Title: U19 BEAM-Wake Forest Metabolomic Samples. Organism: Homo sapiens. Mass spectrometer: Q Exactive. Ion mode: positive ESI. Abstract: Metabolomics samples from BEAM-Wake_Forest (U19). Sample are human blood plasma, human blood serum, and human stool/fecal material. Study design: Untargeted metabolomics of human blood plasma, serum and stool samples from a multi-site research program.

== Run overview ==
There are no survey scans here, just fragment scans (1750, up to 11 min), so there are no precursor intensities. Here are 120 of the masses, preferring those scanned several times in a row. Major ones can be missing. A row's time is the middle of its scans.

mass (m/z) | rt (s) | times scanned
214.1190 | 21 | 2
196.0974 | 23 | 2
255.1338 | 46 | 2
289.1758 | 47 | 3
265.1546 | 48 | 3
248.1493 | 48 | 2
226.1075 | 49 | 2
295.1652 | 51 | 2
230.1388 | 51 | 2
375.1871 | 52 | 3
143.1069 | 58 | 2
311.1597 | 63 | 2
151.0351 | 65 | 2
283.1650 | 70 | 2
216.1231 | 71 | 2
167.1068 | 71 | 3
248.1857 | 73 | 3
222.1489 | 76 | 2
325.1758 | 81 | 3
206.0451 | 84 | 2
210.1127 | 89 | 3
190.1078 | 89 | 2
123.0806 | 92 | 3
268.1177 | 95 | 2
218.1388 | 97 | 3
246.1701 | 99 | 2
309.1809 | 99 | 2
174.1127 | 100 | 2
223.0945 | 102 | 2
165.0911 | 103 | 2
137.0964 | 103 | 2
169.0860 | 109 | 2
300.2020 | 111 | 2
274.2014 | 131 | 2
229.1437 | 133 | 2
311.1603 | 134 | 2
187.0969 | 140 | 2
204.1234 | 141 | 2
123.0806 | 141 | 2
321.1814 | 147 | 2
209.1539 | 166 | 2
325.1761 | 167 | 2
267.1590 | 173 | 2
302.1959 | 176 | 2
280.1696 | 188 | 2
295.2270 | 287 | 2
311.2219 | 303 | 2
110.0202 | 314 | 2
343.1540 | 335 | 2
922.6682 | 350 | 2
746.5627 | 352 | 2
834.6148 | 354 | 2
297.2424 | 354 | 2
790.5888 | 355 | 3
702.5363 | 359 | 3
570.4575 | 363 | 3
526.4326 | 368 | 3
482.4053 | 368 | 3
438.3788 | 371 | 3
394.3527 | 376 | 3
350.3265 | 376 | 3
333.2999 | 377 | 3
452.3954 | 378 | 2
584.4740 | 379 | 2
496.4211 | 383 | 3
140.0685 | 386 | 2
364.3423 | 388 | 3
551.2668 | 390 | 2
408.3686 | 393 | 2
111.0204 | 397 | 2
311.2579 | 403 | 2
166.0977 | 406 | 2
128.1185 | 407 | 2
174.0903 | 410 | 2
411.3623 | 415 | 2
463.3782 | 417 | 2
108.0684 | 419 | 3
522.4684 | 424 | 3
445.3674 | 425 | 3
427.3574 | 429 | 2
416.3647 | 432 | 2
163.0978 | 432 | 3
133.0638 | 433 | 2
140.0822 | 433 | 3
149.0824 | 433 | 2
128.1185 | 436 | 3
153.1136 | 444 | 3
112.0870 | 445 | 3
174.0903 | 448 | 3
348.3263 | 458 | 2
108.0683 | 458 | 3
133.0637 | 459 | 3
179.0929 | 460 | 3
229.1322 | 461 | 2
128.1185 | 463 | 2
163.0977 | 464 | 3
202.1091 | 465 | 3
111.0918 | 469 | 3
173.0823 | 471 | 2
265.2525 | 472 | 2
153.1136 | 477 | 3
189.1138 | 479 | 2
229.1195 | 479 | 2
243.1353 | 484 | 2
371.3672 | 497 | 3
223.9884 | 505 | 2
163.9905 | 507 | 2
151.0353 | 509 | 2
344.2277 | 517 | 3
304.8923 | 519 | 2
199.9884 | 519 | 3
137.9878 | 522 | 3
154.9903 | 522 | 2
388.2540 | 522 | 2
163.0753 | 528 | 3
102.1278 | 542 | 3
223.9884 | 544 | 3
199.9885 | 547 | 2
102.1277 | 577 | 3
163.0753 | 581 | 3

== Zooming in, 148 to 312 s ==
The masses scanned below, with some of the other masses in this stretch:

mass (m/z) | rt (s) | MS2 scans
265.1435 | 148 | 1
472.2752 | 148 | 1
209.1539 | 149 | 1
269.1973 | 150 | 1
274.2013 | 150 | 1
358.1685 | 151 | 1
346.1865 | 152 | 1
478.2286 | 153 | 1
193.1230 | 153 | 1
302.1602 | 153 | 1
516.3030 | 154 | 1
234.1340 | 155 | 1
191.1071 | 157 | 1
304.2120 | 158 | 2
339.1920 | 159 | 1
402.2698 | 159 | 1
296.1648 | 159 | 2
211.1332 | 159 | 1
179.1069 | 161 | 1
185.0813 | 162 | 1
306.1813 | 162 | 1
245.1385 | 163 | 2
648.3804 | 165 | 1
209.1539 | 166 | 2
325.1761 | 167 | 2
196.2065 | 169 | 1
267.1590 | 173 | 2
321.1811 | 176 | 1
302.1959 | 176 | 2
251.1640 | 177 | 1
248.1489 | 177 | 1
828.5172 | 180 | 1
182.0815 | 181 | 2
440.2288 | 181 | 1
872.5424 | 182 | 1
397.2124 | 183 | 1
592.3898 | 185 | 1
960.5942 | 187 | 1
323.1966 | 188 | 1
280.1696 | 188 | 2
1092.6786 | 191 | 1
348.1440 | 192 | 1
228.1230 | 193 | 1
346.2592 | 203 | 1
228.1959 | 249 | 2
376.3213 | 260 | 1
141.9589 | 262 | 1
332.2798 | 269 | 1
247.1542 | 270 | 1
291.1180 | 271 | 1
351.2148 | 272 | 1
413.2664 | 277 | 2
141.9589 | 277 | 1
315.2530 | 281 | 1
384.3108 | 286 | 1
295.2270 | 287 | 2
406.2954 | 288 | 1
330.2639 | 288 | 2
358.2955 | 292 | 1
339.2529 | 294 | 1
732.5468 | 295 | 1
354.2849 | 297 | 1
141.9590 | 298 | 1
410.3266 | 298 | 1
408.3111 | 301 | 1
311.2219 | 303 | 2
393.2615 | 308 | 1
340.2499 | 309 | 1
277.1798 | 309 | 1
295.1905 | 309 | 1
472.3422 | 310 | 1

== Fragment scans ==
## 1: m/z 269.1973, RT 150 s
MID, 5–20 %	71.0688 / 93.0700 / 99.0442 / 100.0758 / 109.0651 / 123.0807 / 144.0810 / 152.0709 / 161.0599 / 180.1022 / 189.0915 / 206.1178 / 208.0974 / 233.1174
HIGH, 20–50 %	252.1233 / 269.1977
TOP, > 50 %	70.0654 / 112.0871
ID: Tentative composition C13H25N4O2+. A better scan would help confirm this.
Peak assignments:
  70.0654 = C4H8N+
  93.0700 = C7H9+
  99.0442 = C5H7O2+
  100.0758 = C5H10NO+
  109.0651 = C7H9O+
  112.0871 = C5H10N3+
  123.0807 = C8H11O+
  144.0810 = C10H10N+
  152.0709 = C8H10NO2+
  180.1022 = C10H14NO2+ loss of C3H11N3
  269.1977 = C13H25N4O2+ (precursor)

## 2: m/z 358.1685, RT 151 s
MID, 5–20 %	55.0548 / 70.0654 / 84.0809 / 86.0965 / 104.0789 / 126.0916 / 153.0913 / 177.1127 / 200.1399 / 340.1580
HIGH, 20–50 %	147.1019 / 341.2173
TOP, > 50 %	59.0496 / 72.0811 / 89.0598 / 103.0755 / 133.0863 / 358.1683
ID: Tentative composition C17H28NO5S+. A better scan would help confirm this.
Peak assignments:
  55.0548 = C4H7+
  59.0496 = C3H7O+
  70.0654 = C4H8N+
  72.0811 = C4H10N+
  84.0809 = C5H10N+
  86.0965 = C5H12N+
  103.0755 = C5H11O2+
  126.0916 = C7H12NO+
  147.1019 = C7H15O3+
  153.0913 = C9H13O2+
  340.1580 = C17H26NO4S+ loss of H2O
  358.1683 = C17H28NO5S+ (precursor)

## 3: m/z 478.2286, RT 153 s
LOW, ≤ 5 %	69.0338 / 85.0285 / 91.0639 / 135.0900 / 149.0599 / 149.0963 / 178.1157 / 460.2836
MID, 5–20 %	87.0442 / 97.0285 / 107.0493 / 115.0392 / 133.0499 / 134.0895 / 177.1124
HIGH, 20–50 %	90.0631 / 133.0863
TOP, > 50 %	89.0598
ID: [M+NH4]+ of C21H32O11; a weak lead is CC(CCc1ccc(O)cc1)OC1OC(COC2OCC(O)(CO)C2O)C(O)C(O)C1O or something close to it.
Peak assignments:
  87.0442 = C4H7O2+
  89.0598 = C4H9O2+
  97.0285 = C5H5O2+
  107.0493 = C7H7O+
  115.0392 = C5H7O3+
  133.0499 = C5H9O4+
  133.0863 = C6H13O3+
  177.1124 = C8H17O4+
Possible structures for C21H32O11 [M+NH4]+ (probability):
  CC(CCc1ccc(O)cc1)OC1OC(COC2OCC(O)(CO)C2O)C(O)C(O)C1O: 21%
  none of these: 79%

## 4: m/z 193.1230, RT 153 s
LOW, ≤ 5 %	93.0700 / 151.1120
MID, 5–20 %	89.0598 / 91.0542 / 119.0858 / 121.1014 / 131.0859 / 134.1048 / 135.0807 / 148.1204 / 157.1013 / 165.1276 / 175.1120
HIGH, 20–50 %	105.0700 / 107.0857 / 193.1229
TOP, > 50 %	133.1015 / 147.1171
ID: [M+H-H2O]+ of C12H18O3; probably Jasmonic acid, CCC=CCC1C(=O)CCC1CC(=O)O or a near isomer.
Peak assignments:
  91.0542 = C7H7+
  93.0700 = C7H9+
  105.0700 = C8H9+ loss of C4H8O2
  107.0857 = C8H11+ loss of C4H6O2
  119.0858 = C9H11+ loss of C3H6O2
  121.1014 = C9H13+ loss of C3H4O2
  131.0859 = C10H11+ loss of C2H6O2
  133.1015 = C10H13+ loss of C2H4O2
  135.0807 = C9H11O+ loss of C3H6O
  147.1171 = C11H15+ loss of CH2O2
  151.1120 = C10H15O+ loss of C2H2O
  157.1013 = C12H13+ loss of 2 H2O
  165.1276 = C11H17O+ loss of CO
  175.1120 = C12H15O+ loss of H2O
  193.1229 = C12H17O2+ (precursor)
Possible structures for C12H18O3 [M+H-H2O]+ (probability):
  Jasmonic acid, CCC=CCC1C(=O)CCC1CC(=O)O: 37%
  none of these: 63%

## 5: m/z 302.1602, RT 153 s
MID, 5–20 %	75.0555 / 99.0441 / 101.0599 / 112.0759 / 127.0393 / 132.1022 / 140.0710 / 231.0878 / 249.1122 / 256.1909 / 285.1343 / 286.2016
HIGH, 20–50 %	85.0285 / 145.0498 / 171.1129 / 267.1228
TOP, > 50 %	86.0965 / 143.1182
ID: Tentative composition C14H24NO6+. A better scan would help confirm this.
Peak assignments:
  85.0285 = C4H5O2+
  99.0441 = C5H7O2+
  101.0599 = C5H9O2+
  127.0393 = C6H7O3+
  145.0498 = C6H9O4+
  249.1122 = C14H17O4+ loss of 2 H2O + NH3
  267.1228 = C14H19O5+ loss of H2O + NH3
  285.1343 = C14H21O6+ loss of NH3

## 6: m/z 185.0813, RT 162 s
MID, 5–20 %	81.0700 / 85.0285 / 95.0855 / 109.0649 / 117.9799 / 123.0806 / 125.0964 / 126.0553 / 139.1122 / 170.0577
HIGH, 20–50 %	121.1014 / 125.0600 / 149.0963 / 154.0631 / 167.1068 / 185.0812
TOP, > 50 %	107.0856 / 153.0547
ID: Tentative composition C9H13O4+.
Peak assignments:
  81.0700 = C6H9+
  85.0285 = C4H5O2+
  95.0855 = C7H11+ loss of C2H2O4
  107.0856 = C8H11+ loss of CH2O4
  109.0649 = C7H9O+ loss of C2H4O3
  123.0806 = C8H11O+ loss of CH2O3
  125.0600 = C7H9O2+ loss of C2H4O2
  153.0547 = C8H9O3+ loss of CH4O
  154.0631 = C8H10O3+•
  170.0577 = C8H10O4+•
  185.0812 = C9H13O4+ (precursor)

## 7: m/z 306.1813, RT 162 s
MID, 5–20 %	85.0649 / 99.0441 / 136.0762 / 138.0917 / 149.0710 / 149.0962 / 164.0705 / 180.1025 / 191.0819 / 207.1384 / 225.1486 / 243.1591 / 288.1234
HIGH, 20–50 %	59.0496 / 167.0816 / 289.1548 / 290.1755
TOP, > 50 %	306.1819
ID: Tentative composition C16H24N3O3+.
Peak assignments:
  59.0496 = C3H7O+
  85.0649 = C5H9O+
  99.0441 = C5H7O2+
  136.0762 = C8H10NO+
  138.0917 = C8H12NO+
  149.0710 = C8H9N2O+
  149.0962 = C10H13O+
  164.0705 = C9H10NO2+
  167.0816 = C8H11N2O2+
  180.1025 = C10H14NO2+
  191.0819 = C10H11N2O2+
  207.1384 = C13H19O2+ loss of C3H5N3O
  225.1486 = C13H21O3+ loss of C3H3N3
  289.1548 = C16H21N2O3+ loss of NH3
  306.1819 = C16H24N3O3+ (precursor)

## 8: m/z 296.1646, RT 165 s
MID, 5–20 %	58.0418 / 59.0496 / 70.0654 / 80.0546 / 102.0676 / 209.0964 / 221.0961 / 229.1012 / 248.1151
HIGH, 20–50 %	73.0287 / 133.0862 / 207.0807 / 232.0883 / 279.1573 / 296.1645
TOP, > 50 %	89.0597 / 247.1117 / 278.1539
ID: [M+H]+ of C19H21NO2; a weak lead is CNCCC=C1c2ccc(O)cc2CC(O)c2ccccc21 or something close to it. Likely class: Dibenzocycloheptenes.
Peak assignments:
  59.0496 = C3H7O+
  70.0654 = C4H8N+
  73.0287 = C3H5O2+
  207.0807 = C15H11O+ loss of C4H11NO
  209.0964 = C15H13O+ loss of C4H9NO
  221.0961 = C16H13O+ loss of C3H9NO
  229.1012 = C18H13+
  232.0883 = C17H12O+•
  247.1117 = C18H15O+
  278.1539 = C19H20NO+ loss of H2O
  296.1645 = C19H22NO2+ (precursor)

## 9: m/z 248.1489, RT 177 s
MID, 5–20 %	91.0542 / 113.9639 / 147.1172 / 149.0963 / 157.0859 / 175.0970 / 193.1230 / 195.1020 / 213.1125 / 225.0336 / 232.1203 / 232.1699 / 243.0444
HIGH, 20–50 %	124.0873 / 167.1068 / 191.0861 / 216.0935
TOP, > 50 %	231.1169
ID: Precursor loses H2O + NH3 to 213.1125. Fragments with one fitting formula: 157.0859 C8H13O3+, 147.1172 C11H15+, 124.0873 C6H10N3+.

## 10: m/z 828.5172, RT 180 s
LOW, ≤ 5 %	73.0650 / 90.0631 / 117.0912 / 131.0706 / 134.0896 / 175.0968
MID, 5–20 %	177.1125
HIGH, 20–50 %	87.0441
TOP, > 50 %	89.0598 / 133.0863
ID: [M+NH4]+ of C36H74O19, probably OCCOCCOCCOCCOCCOCCOCCOCCOCCOCCOCCOCCOCCOCCOCCOCCOCCOCCO. Likely class: Organooxygen compounds.
Peak assignments:
  87.0441 = C4H7O2+
  89.0598 = C4H9O2+ (piece *CCOCCO)
  131.0706 = C6H11O3+
  133.0863 = C6H13O3+ (piece *CCOCCOCCO)
  177.1125 = C8H17O4+ (piece *CCOCCOCCOCCO)
Possible structures for C36H74O19 [M+NH4]+ (probability):
  OCCOCCOCCOCCOCCOCCOCCOCCOCCOCCOCCOCCOCCOCCOCCOCCOCCOCCO: 70%
  none of these: 30%

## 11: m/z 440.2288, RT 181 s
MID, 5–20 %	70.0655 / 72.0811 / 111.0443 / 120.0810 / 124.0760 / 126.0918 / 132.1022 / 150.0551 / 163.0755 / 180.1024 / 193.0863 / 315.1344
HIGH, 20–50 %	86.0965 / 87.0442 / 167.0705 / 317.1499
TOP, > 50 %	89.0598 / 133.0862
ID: The ion is C22H34NO8+. A better scan would help confirm this.
Peak assignments:
  87.0442 = C4H7O2+
  89.0598 = C4H9O2+
  111.0443 = C6H7O2+
  133.0862 = C6H13O3+
  150.0551 = C8H8NO2+
  163.0755 = C10H11O2+
  167.0705 = C9H11O3+
  180.1024 = C10H14NO2+
  193.0863 = C11H13O3+

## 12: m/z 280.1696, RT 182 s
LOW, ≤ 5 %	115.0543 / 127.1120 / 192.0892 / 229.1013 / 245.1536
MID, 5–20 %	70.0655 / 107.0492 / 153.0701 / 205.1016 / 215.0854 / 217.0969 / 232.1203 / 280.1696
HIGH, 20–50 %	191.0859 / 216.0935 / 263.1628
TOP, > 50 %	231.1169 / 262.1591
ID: [M+H]+ of C19H21NO, probably E-10-Hydroxynortriptyline, CNCCC=C1c2ccccc2CC(O)c2ccccc21. Likely class: Dibenzocycloheptenes.
Peak assignments:
  70.0655 = C4H8N+
  107.0492 = C7H7O+
  153.0701 = C12H9+
  191.0859 = C15H11+ loss of C4H11NO
  205.1016 = C16H13+ loss of C3H9NO
  216.0935 = C17H12+•
  231.1169 = C18H15+
  262.1591 = C19H20N+ loss of H2O
  280.1696 = C19H22NO+ (precursor)
Possible structures for C19H21NO [M+H]+ (probability):
  E-10-Hydroxynortriptyline, CNCCC=C1c2ccccc2CC(O)c2ccccc21: 75%
  none of these: 25%

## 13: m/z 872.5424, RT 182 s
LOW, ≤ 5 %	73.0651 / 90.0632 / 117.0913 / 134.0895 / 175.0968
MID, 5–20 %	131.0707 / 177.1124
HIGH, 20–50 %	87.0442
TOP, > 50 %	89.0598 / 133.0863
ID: [M+NH4]+ of C38H78O20, probably OCCOCCOCCOCCOCCOCCOCCOCCOCCOCCOCCOCCOCCOCCOCCOCCOCCOCCOCCO. Likely class: Organooxygen compounds.
Peak assignments:
  87.0442 = C4H7O2+
  89.0598 = C4H9O2+ (piece *CCOCCO)
  131.0707 = C6H11O3+
  133.0863 = C6H13O3+ (piece *CCOCCOCCO)
  177.1124 = C8H17O4+ (piece *CCOCCOCCOCCO)
Possible structures for C38H78O20 [M+NH4]+ (probability):
  OCCOCCOCCOCCOCCOCCOCCOCCOCCOCCOCCOCCOCCOCCOCCOCCOCCOCCOCCO: 73%
  none of these: 27%

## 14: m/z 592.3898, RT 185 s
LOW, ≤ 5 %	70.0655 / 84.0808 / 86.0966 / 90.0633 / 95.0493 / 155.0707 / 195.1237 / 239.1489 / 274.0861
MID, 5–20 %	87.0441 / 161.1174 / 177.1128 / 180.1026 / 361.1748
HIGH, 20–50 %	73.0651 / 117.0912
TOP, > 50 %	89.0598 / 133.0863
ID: Tentatively CCOCCOCCOCCOCCOCCOCCOCCOCCOCCOCCOCCOCCO (C26H54O13, [M+NH4]+). Likely class: Organooxygen compounds.
Peak assignments:
  73.0651 = C4H9O+
  87.0441 = C4H7O2+
  89.0598 = C4H9O2+
  95.0493 = C6H7O+
  117.0912 = C6H13O2+
  133.0863 = C6H13O3+
  155.0707 = C8H11O3+
  161.1174 = C8H17O3+
  177.1128 = C8H17O4+
  180.1026 = C10H14NO2+
Possible structures for C26H54O13 [M+NH4]+ (probability):
  CCOCCOCCOCCOCCOCCOCCOCCOCCOCCOCCOCCOCCO: 59%
  none of these: 41%

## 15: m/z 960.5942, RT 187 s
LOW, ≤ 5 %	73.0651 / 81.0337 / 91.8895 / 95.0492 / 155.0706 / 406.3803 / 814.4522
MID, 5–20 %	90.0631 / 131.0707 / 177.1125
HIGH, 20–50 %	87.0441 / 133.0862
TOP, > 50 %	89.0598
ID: [M+NH4]+ of C42H86O22, probably OCCOCCOCCOCCOCCOCCOCCOCCOCCOCCOCCOCCOCCOCCOCCOCCOCCOCCOCCOCCOCCO. Likely class: Organooxygen compounds.
Peak assignments:
  87.0441 = C4H7O2+
  89.0598 = C4H9O2+ (piece *CCOCCO)
  131.0707 = C6H11O3+
  133.0862 = C6H13O3+ (piece *CCOCCOCCO)
  177.1125 = C8H17O4+ (piece *CCOCCOCCOCCO)
Possible structures for C42H86O22 [M+NH4]+ (probability):
  OCCOCCOCCOCCOCCOCCOCCOCCOCCOCCOCCOCCOCCOCCOCCOCCOCCOCCOCCOCCOCCO: 76%
  none of these: 24%

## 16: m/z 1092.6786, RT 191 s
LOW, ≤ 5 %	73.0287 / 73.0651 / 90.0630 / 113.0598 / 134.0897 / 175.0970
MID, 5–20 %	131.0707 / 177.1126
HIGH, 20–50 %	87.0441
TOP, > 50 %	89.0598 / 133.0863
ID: [M+NH4]+ of C48H98O25, probably OCCOCCOCCOCCOCCOCCOCCOCCOCCOCCOCCOCCOCCOCCOCCOCCOCCOCCOCCOCCOCCOCCOCCOCCO.
Peak assignments:
  87.0441 = C4H7O2+
  89.0598 = C4H9O2+ (piece *CCOCCO)
  131.0707 = C6H11O3+
  133.0863 = C6H13O3+ (piece *CCOCCOCCO)
  177.1126 = C8H17O4+ (piece *CCOCCOCCOCCO)
Possible structures for C48H98O25 [M+NH4]+ (probability):
  OCCOCCOCCOCCOCCOCCOCCOCCOCCOCCOCCOCCOCCOCCOCCOCCOCCOCCOCCOCCOCCOCCOCCOCCO: 70%
  none of these: 30%

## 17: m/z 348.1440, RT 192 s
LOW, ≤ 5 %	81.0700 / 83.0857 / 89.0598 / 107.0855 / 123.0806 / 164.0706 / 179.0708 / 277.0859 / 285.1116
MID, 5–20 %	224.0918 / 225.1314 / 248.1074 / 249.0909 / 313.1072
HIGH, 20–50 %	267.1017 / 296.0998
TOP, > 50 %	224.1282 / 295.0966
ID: Tentative composition C18H22NO6+.
Peak assignments:
  81.0700 = C6H9+
  83.0857 = C6H11+
  89.0598 = C4H9O2+
  107.0855 = C8H11+
  123.0806 = C8H11O+
  164.0706 = C9H10NO2+
  179.0708 = C10H11O3+
  224.0918 = C11H14NO4+
  224.1282 = C12H18NO3+
  248.1074 = C17H14NO+
  249.0909 = C17H13O2+
  267.1017 = C17H15O3+
  277.0859 = C18H13O3+
  285.1116 = C17H17O4+ loss of CH5NO2
  295.0966 = C18H15O4+ loss of 2 H2O + NH3
  313.1072 = C18H17O5+ loss of H2O + NH3

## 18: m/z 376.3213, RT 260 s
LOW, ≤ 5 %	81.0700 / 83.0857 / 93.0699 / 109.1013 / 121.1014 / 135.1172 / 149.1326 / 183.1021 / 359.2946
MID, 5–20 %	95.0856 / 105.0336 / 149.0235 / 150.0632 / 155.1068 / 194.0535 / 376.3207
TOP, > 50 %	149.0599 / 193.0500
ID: Tentative composition C24H42NO2+.
Peak assignments:
  81.0700 = C6H9+
  95.0856 = C7H11+
  105.0336 = C7H5O+
  109.1013 = C8H13+
  121.1014 = C9H13+
  149.0599 = C9H9O2+
  155.1068 = C9H15O2+
  376.3207 = C24H42NO2+ (precursor)

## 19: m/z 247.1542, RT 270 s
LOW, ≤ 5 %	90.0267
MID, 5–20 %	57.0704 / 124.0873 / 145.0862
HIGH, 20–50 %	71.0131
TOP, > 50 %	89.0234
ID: Tentatively dibutyl (s)-malate, CCCCOC(=O)CC(O)C(=O)OCCCC (C12H22O5, [M+H]+). Likely class: Hydroxy acids and derivatives.
Peak assignments:
  57.0704 = C4H9+
  71.0131 = C3H3O2+
  89.0234 = C3H5O3+
  145.0862 = C7H13O3+
Possible structures for C12H22O5 [M+H]+ (probability):
  dibutyl (s)-malate, CCCCOC(=O)CC(O)C(=O)OCCCC: 67%
  none of these: 33%

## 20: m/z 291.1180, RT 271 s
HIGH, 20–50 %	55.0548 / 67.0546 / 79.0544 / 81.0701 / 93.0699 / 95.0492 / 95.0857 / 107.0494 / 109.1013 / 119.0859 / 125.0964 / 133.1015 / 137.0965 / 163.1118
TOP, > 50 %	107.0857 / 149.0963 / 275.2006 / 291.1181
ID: Appears at about the same time as scan 19, and the two masses fit one molecule, C12H22O5, as [M+H]+ there and [M+2Na-H]+ here. From this scan alone: Fragments with one fitting formula: 163.1118 C11H15O+, 149.0963 C10H13O+, 137.0965 C9H13O+, 133.1015 C10H13+, 125.0964 C8H13O+, 119.0859 C9H11+, 109.1013 C8H13+, 107.0857 C8H11+, 107.0494 C7H7O+, 95.0857 C7H11+, 95.0492 C6H7O+, 93.0699 C7H9+, 81.0701 C6H9+, 79.0544 C6H7+, 67.0546 C5H7+, 55.0548 C4H7+.

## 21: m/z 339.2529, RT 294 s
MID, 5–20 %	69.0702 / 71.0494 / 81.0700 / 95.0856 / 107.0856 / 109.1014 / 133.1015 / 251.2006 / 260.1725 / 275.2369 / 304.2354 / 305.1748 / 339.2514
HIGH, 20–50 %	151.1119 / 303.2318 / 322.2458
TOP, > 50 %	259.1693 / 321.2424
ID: Ion C20H35O4+, likely [M+H]+ of C20H34O4; structure open.
Peak assignments:
  69.0702 = C5H9+
  71.0494 = C4H7O+
  81.0700 = C6H9+
  95.0856 = C7H11+
  107.0856 = C8H11+
  109.1014 = C8H13+
  133.1015 = C10H13+
  151.1119 = C10H15O+
  251.2006 = C16H27O2+ loss of C4H8O2
  259.1693 = C17H23O2+
  275.2369 = C19H31O+ loss of CH2O2 + H2O
  303.2318 = C20H31O2+ loss of 2 H2O
  321.2424 = C20H33O3+ loss of H2O
  339.2514 = C20H35O4+ (precursor)

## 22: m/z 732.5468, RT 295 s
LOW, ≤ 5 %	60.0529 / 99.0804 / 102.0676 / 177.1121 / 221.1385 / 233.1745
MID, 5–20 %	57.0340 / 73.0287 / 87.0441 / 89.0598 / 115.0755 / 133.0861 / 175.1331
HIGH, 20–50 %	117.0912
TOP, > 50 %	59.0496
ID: PPG (12), CC(O)COC(C)COC(C)COC(C)COC(C)COC(C)COC(C)COC(C)COC(C)COC(C)COC(C)COC(C)CO; C36H74O13, [M+NH4]+. No standard was run. Likely class: Organooxygen compounds.
Peak assignments:
  57.0340 = C3H5O+
  59.0496 = C3H7O+
  73.0287 = C3H5O2+
  87.0441 = C4H7O2+
  89.0598 = C4H9O2+ (piece *COC(C)CO)
  115.0755 = C6H11O2+
  117.0912 = C6H13O2+
  133.0861 = C6H13O3+
  175.1331 = C9H19O3+
Possible structures for C36H74O13 [M+NH4]+ (probability):
  PPG (12), CC(O)COC(C)COC(C)COC(C)COC(C)COC(C)COC(C)COC(C)COC(C)COC(C)COC(C)COC(C)CO: 93%
  none of these: 7%

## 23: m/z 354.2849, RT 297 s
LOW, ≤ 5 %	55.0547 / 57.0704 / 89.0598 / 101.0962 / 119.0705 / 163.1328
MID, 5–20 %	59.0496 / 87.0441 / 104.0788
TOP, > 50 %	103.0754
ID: Ion C17H40NO6+, likely [M+NH4]+ of C17H36O6; structure open. Likely class: Organooxygen compounds.
Peak assignments:
  59.0496 = C3H7O+
  87.0441 = C4H7O2+
  103.0754 = C5H11O2+
Possible structures for C17H36O6 [M+NH4]+ (probability):
  CCCCOCCOCCOCOCCOCCOCCCC: 42%
  none of these: 58%

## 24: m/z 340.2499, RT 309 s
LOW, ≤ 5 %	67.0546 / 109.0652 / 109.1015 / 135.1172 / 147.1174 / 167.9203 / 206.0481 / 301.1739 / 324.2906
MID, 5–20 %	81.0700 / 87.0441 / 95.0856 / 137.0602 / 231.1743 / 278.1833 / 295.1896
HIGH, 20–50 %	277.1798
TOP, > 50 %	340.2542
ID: Fragments with one fitting formula: 147.1174 C11H15+, 137.0602 C8H9O2+, 135.1172 C10H15+, 109.1015 C8H13+, 109.0652 C7H9O+, 95.0856 C7H11+, 87.0441 C4H7O2+, 81.0700 C6H9+, 67.0546 C5H7+.

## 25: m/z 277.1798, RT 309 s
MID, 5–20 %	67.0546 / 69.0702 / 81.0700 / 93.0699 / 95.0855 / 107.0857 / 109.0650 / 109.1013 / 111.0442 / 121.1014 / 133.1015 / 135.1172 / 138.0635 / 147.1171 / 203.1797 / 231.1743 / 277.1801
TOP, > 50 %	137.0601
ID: The ion is C17H25O3+.
Peak assignments:
  67.0546 = C5H7+
  69.0702 = C5H9+
  81.0700 = C6H9+
  93.0699 = C7H9+
  95.0855 = C7H11+
  107.0857 = C8H11+
  109.0650 = C7H9O+
  109.1013 = C8H13+
  111.0442 = C6H7O2+
  121.1014 = C9H13+
  133.1015 = C10H13+
  135.1172 = C10H15+
  137.0601 = C8H9O2+
  147.1171 = C11H15+
  203.1797 = C15H23+ loss of C2H2O3
  231.1743 = C16H23O+ loss of CH2O2
  277.1801 = C17H25O3+ (precursor)

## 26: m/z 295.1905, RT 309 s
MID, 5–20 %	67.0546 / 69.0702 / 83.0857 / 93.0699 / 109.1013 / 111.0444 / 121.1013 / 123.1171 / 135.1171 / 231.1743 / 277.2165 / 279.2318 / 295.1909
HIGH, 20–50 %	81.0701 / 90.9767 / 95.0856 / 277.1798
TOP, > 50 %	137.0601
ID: [M+H]+ of C17H26O4; a weak lead is 6-Gingerol, CCCCCC(O)CC(=O)CCc1ccc(O)c(OC)c1 or something close to it.
Peak assignments:
  67.0546 = C5H7+
  69.0702 = C5H9+
  81.0701 = C6H9+
  83.0857 = C6H11+
  93.0699 = C7H9+
  95.0856 = C7H11+
  109.1013 = C8H13+
  111.0444 = C6H7O2+
  121.1013 = C9H13+
  123.1171 = C9H15+
  135.1171 = C10H15+
  137.0601 = C8H9O2+
  231.1743 = C16H23O+ loss of CH2O2 + H2O
  277.1798 = C17H25O3+ loss of H2O
  295.1909 = C17H27O4+ (precursor)
Possible structures for C17H26O4 [M+H]+ (probability):
  6-Gingerol, CCCCCC(O)CC(=O)CCc1ccc(O)c(OC)c1: 18%
  Nordihydrocapsiate, COc1cc(COC(=O)CCCCCC(C)C)ccc1O: 4%
  none of these: 78%

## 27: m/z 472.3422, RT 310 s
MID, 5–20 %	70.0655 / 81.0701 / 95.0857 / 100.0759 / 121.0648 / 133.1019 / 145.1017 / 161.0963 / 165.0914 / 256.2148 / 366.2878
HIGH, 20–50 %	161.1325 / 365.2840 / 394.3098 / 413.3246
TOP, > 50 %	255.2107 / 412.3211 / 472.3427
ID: The ion is C29H46NO4+. Likely class: Steroids and steroid derivatives.
Peak assignments:
  70.0655 = C4H8N+
  81.0701 = C6H9+
  95.0857 = C7H11+
  100.0759 = C5H10NO+
  121.0648 = C8H9O+
  133.1019 = C10H13+
  145.1017 = C11H13+
  161.0963 = C11H13O+
  161.1325 = C12H17+
  165.0914 = C10H13O2+
  255.2107 = C19H27+
  365.2840 = C26H37O+
  394.3098 = C27H40NO+ loss of C2H6O3
  412.3211 = C27H42NO2+ loss of C2H4O2
  472.3427 = C29H46NO4+ (precursor)

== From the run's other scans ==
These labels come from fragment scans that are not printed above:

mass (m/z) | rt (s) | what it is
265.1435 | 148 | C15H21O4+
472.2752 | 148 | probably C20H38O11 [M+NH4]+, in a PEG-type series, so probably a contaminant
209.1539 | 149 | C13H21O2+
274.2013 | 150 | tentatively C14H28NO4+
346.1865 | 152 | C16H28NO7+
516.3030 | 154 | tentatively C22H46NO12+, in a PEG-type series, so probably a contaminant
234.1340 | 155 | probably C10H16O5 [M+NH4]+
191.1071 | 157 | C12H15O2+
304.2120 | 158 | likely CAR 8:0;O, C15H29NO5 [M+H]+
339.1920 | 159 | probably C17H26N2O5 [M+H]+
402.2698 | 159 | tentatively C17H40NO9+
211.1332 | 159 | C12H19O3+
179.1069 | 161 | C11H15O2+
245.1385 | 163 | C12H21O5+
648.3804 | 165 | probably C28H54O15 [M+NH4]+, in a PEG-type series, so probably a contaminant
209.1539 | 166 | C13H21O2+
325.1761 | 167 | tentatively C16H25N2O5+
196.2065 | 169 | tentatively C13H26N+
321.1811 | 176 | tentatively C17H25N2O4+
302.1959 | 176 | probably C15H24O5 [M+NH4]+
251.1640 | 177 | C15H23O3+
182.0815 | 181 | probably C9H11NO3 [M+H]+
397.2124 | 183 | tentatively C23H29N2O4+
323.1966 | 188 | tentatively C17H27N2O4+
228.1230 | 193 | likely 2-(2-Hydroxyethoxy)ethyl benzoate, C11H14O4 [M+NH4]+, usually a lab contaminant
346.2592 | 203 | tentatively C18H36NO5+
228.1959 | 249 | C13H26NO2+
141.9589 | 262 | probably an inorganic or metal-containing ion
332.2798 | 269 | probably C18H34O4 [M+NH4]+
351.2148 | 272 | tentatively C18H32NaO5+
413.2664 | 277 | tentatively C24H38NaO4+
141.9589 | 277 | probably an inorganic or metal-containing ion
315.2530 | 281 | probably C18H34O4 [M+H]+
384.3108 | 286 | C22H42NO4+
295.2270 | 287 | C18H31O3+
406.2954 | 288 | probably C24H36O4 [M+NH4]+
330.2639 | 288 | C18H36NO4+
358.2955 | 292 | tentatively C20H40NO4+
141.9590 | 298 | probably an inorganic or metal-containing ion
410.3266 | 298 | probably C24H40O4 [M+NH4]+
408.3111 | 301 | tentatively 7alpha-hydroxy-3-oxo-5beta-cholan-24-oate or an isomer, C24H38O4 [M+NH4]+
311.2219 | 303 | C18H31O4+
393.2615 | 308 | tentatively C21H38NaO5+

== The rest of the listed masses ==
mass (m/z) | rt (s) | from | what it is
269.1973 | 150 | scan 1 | tentatively C13H25N4O2+
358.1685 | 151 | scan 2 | tentatively C17H28NO5S+
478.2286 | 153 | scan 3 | tentatively CC(CCc1ccc(O)cc1)OC1OC(COC2OCC(O)(CO)C2O)C(O)C(O)C1O or an isomer, C21H32O11 [M+NH4]+
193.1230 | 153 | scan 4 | likely Jasmonic acid or an isomer, C12H18O3 [M+H-H2O]+
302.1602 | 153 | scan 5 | tentatively C14H24NO6+
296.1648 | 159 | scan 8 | tentatively CNCCC=C1c2ccc(O)cc2CC(O)c2ccccc21 or an isomer, C19H21NO2 [M+H]+
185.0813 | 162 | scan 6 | tentatively C9H13O4+
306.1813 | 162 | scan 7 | tentatively C16H24N3O3+
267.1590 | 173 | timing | probably [M+H-H2O]+ of the molecule that gives 302.1959 (C15H24O5)
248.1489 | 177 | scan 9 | not assigned
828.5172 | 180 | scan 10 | likely OCCOCCOCCOCCOCCOCCOCCOCCOCCOCCOCCOCCOCCOCCOCCOCCOCCOCCO, C36H74O19 [M+NH4]+, usually a lab contaminant
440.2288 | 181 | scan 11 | probably C22H34NO8+
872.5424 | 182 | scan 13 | likely OCCOCCOCCOCCOCCOCCOCCOCCOCCOCCOCCOCCOCCOCCOCCOCCOCCOCCOCCO, C38H78O20 [M+NH4]+, usually a lab contaminant
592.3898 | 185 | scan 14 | tentatively CCOCCOCCOCCOCCOCCOCCOCCOCCOCCOCCOCCOCCO, C26H54O13 [M+NH4]+, usually a lab contaminant
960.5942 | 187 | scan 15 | likely OCCOCCOCCOCCOCCOCCOCCOCCOCCOCCOCCOCCOCCOCCOCCOCCOCCOCCOCCOCCOCCO, C42H86O22 [M+NH4]+, usually a lab contaminant
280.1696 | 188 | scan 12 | likely E-10-Hydroxynortriptyline, C19H21NO [M+H]+
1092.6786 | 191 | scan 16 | likely OCCOCCOCCOCCOCCOCCOCCOCCOCCOCCOCCOCCOCCOCCOCCOCCOCCOCCOCCOCCOCCOCCOCCOCCO, C48H98O25 [M+NH4]+, usually a lab contaminant
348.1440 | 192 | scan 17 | tentatively C18H22NO6+
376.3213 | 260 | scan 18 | tentatively C24H42NO2+
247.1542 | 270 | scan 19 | tentatively dibutyl (s)-malate, C12H22O5 [M+H]+, usually a lab contaminant
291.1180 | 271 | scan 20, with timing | probably [M+2Na-H]+ of the molecule that gives 247.1542 (tentatively dibutyl (s)-malate), usually a lab contaminant
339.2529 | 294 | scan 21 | probably C20H34O4 [M+H]+
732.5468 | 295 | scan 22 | PPG (12), C36H74O13 [M+NH4]+, usually a lab contaminant
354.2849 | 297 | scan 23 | probably C17H36O6 [M+NH4]+
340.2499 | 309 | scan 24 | not assigned
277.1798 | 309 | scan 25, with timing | probably [M+H-H2O]+ of the molecule that gives 295.1905 (tentatively 6-Gingerol or an isomer)
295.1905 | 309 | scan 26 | tentatively 6-Gingerol or an isomer, C17H26O4 [M+H]+
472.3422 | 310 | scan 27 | C29H46NO4+

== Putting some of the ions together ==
- At 176 s, 2 masses probably come from one molecule, C15H24O5: 302.1959 [M+NH4]+ and 267.1590 [M+H-H2O]+.
- At 270 s, 2 masses probably come from one molecule, tentatively dibutyl (s)-malate (C12H22O5), usually a lab contaminant: 247.1542 [M+H]+ and 291.1180 [M+2Na-H]+.
- At 309 s, 2 masses probably come from one molecule, tentatively 6-Gingerol or an isomer (C17H26O4): 295.1905 [M+H]+ and 277.1798 [M+H-H2O]+.